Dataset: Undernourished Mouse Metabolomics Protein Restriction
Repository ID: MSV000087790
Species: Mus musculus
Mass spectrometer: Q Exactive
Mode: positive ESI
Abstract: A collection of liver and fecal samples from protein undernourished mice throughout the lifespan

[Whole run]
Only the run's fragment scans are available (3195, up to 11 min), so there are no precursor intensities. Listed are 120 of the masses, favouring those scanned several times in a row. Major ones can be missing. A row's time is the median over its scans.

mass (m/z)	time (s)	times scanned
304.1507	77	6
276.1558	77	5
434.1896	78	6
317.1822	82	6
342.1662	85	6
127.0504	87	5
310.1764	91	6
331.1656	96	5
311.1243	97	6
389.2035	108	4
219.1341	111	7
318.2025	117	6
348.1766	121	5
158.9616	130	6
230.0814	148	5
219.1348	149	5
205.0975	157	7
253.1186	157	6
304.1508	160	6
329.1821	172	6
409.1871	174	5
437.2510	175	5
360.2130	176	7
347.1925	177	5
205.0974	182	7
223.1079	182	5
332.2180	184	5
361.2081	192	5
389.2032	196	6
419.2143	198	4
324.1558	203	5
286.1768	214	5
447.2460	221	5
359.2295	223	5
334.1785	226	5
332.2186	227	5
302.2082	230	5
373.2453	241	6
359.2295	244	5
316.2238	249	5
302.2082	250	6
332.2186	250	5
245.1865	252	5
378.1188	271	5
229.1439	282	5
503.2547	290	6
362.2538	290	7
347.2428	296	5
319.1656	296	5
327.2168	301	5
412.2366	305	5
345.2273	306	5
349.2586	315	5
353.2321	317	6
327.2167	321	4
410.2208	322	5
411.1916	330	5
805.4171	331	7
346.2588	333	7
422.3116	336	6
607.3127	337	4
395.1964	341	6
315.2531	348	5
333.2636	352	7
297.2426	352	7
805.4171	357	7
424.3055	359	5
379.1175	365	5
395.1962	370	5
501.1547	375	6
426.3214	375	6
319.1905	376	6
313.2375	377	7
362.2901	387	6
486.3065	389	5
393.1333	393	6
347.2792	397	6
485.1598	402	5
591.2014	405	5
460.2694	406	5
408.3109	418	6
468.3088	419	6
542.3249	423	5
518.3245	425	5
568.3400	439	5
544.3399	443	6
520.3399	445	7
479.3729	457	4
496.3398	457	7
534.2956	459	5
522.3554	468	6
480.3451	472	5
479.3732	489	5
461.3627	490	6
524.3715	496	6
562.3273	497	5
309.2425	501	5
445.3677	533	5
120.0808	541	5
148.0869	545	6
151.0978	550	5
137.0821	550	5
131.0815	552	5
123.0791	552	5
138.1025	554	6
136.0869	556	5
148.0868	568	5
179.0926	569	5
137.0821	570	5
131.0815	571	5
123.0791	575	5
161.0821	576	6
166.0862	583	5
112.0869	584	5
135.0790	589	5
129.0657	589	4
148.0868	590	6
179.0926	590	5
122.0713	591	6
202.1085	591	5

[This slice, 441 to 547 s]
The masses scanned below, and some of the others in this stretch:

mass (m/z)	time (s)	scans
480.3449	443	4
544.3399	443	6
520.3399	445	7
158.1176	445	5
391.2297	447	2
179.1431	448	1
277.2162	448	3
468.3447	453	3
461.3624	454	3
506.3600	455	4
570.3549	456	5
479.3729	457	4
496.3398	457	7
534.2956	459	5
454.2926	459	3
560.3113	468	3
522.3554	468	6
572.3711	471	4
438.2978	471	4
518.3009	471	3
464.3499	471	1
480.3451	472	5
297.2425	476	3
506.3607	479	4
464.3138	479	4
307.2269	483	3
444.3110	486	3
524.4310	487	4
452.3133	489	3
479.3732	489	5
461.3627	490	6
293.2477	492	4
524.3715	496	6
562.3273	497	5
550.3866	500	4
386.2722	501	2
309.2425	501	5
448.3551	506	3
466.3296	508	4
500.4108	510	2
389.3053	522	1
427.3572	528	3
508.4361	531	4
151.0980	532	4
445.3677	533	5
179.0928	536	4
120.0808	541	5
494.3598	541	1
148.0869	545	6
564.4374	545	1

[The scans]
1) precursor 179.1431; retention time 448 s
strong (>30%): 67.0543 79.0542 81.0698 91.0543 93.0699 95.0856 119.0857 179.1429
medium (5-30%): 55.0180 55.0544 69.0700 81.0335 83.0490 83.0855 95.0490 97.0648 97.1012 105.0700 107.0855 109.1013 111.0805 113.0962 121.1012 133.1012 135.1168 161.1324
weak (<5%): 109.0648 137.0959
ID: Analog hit: FA 18:2 | [M+H-H2O]+ | delta -84.0939 | -C6H12. (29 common, 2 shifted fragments) Ion formula C12H19O+.

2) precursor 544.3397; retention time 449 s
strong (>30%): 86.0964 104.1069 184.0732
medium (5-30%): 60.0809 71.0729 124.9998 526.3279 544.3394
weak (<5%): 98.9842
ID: lysophosphatidylcholine; LPC 20:4; C28H50NO7P; [M+H]+.

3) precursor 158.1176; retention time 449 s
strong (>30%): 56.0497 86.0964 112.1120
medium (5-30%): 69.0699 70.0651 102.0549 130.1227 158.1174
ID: Likely formula C8H15NO2 ([M+H]+, ion C8H16NO2+). Confidence 0.87.
Structure candidates for C8H15NO2 [M+H]+, most likely first: 2-(ethenylamino)-4-methylpentanoic acid, C=CNC(CC(C)C)C(=O)O 13%; 2-methyl-4-(2-methylpropyl)-1,3-oxazolidin-5-one, CC(C)CC1NC(C)OC1=O 4%; something else 83%

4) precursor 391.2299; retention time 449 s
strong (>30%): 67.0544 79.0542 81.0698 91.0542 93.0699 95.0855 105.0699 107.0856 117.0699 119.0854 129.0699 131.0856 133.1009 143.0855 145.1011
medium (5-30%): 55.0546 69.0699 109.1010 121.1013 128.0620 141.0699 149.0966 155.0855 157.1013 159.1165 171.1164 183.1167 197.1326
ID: C23H32FO4+ fits the precursor's mass; [M+H]+ of C23H31FO4. Structure not assigned.

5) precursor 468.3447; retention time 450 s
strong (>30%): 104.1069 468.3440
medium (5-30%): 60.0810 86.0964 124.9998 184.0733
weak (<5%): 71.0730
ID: Composition C23H51NO6P+; not identified further. May be an in-source fragment. Confidence 1.00.

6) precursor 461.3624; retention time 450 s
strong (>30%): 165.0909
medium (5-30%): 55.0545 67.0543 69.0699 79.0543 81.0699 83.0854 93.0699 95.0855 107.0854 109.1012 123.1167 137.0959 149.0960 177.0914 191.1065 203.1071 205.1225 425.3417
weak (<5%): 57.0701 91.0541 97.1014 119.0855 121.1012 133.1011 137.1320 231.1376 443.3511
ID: Composition C29H49O4+; not identified further. Confidence 1.00.

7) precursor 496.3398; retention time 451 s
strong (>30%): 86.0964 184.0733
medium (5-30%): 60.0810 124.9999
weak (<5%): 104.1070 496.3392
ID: lysophosphatidylcholine; LPC 16:0; C24H50NO7P; [M+H]+.

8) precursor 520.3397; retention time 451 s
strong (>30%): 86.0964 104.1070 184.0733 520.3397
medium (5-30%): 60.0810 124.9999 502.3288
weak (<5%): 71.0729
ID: Fragments are those of a lysophosphatidylcholine. Mass fits LPC 18:2, C26H50NO7P, as [M+H]+. The chain is known only by its carbons and double bonds.

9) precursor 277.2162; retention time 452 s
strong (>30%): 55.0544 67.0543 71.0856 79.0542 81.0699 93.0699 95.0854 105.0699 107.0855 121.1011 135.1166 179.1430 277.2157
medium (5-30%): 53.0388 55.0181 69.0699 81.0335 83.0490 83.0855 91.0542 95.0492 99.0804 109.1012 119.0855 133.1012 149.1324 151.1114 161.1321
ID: Composition C18H29O2+; not identified further. Confidence 1.00.

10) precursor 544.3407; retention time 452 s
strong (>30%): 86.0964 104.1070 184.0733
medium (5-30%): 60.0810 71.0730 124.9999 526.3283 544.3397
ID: Lipid: LPC 20:4 (C28H50NO7P, [M+H]+). Double-bond position and branching are not determined.

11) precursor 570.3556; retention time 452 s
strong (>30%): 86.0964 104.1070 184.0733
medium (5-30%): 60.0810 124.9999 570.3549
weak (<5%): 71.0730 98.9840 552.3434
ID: [M+H]+ of LPC 22:5, C30H52NO7P (rule-based lipid annotation). The chain is known only by its carbons and double bonds.

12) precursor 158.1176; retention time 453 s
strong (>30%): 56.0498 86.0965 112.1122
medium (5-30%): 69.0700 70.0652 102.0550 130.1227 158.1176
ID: Likely formula C8H15NO2 ([M+H]+, ion C8H16NO2+). Confidence 0.87.
Structure candidates for C8H15NO2 [M+H]+, most likely first: 2-(ethenylamino)-4-methylpentanoic acid, C=CNC(CC(C)C)C(=O)O 13%; 2-methyl-4-(2-methylpropyl)-1,3-oxazolidin-5-one, CC(C)CC1NC(C)OC1=O 4%; something else 83%

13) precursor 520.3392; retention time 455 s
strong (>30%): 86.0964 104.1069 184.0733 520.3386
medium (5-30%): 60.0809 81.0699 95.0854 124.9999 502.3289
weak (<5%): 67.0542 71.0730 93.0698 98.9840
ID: Likely formula C26H50NO7P ([M+H]+, ion C26H51NO7P+). Confidence 0.97.

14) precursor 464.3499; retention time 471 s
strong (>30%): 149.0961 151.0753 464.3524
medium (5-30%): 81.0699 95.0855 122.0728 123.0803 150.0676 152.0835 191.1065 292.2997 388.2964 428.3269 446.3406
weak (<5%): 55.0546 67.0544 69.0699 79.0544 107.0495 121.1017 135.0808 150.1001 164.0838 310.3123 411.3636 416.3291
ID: Composition C24H51NO5P+; not identified further. This ion alone may not settle the call. Confidence 0.94.

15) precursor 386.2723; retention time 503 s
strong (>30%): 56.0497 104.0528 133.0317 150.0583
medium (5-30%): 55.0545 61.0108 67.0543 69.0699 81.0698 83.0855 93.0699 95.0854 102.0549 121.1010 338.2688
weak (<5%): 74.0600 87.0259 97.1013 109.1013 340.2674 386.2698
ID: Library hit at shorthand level: FA 16:1 amide of methionine | C21H39NO3S | [M+H]+. The chain is known only by its carbons and double bonds.

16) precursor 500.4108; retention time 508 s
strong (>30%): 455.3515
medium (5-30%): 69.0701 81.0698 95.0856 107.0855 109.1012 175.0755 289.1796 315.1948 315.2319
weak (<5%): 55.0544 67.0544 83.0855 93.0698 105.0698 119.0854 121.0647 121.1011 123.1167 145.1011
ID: The ion is best explained as C32H54NO3+.

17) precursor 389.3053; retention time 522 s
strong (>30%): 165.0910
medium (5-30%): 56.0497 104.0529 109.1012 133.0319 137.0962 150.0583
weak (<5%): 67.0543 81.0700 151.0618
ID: Likely formula C25H40O3 ([M+H]+, ion C25H41O3+). Confidence 0.76.
Structure candidates for C25H40O3 [M+H]+, most likely first: CC(=O)C(C)CCCC(C)CCCC1(C)CCc2c(C)c(O)c(C)c(C)c2O1 44%; CCCCCCCCCCC1(C)CCc2c(C)c(OC(C)=O)c(C)c(C)c2O1 4%; something else 52%

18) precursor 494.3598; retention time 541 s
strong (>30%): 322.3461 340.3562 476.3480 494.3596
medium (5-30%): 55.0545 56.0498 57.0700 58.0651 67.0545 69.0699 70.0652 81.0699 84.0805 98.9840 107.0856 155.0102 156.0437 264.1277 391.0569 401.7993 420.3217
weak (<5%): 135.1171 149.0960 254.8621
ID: Tentative: LPE O-20:1 (C25H52NO6P, [M+H]+).

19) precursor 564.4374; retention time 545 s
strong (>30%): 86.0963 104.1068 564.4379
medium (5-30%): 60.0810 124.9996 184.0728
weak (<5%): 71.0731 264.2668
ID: Likely formula C30H62NO6P ([M+H]+, ion C30H63NO6P+). Confidence 0.94.

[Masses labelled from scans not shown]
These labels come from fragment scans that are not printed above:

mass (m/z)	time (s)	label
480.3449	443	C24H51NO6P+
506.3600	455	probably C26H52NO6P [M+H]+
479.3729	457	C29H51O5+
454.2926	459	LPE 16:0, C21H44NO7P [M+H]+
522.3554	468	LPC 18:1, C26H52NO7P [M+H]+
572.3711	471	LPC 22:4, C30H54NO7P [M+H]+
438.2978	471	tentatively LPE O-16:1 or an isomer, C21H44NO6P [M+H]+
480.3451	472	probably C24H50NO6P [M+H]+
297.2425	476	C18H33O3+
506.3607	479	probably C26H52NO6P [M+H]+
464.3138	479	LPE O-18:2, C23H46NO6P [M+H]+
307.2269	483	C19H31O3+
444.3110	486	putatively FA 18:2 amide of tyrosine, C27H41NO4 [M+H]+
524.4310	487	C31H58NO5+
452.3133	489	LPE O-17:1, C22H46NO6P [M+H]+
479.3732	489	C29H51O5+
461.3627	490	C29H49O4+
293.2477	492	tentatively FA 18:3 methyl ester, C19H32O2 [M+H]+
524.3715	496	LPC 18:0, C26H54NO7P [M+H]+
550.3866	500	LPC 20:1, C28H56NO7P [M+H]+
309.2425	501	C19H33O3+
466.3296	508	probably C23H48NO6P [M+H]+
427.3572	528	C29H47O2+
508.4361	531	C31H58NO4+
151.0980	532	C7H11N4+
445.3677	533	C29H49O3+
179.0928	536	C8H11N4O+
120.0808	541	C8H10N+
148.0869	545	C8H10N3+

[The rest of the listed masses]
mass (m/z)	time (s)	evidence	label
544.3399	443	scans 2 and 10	LPC 20:4, C28H50NO7P [M+H]+
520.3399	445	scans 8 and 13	LPC 18:2, C26H50NO7P [M+H]+
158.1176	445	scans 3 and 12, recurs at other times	probably C8H15NO2 [M+H]+ (perhaps background, or a peak's tail)
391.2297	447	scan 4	probably C23H31FO4 [M+H]+
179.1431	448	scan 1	C12H19O+
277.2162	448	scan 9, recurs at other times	C18H29O2+ (perhaps background, or a peak's tail)
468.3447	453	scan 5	C23H51NO6P+
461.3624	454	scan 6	C29H49O4+
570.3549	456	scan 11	LPC 22:5, C30H52NO7P [M+H]+
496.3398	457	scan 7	LPC 16:0, C24H50NO7P [M+H]+
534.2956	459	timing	probably [M+K]+ of the molecule that gives 496.3398 (LPC 16:0)
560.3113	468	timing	probably [M+K]+ of the molecule that gives 522.3554 (LPC 18:1)
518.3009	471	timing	probably [M+K]+ of the molecule that gives 480.3451 (C24H50NO6P)
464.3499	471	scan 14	probably C24H51NO5P+
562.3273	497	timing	probably [M+K]+ of the molecule that gives 524.3715 (LPC 18:0)
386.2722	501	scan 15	putatively FA 16:1 amide of methionine, C21H39NO3S [M+H]+
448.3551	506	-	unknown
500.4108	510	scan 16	C32H54NO3+
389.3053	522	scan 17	probably C25H40O3 [M+H]+
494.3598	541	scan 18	tentatively LPE O-20:1 or an isomer, C25H52NO6P [M+H]+
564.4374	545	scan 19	probably C30H62NO6P [M+H]+

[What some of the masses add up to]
- At 457 s, 2 masses probably come from one molecule, LPC 16:0 (C24H50NO7P): 496.3398 [M+H]+ and 534.2956 [M+K]+.
- At 468 s, 2 masses probably come from one molecule, LPC 18:1 (C26H52NO7P): 522.3554 [M+H]+ and 560.3113 [M+K]+.
- At 472 s, 2 masses probably come from one molecule, C24H50NO6P: 480.3451 [M+H]+ and 518.3009 [M+K]+.
- At 496 s, 2 masses probably come from one molecule, LPC 18:0 (C26H54NO7P): 524.3715 [M+H]+ and 562.3273 [M+K]+.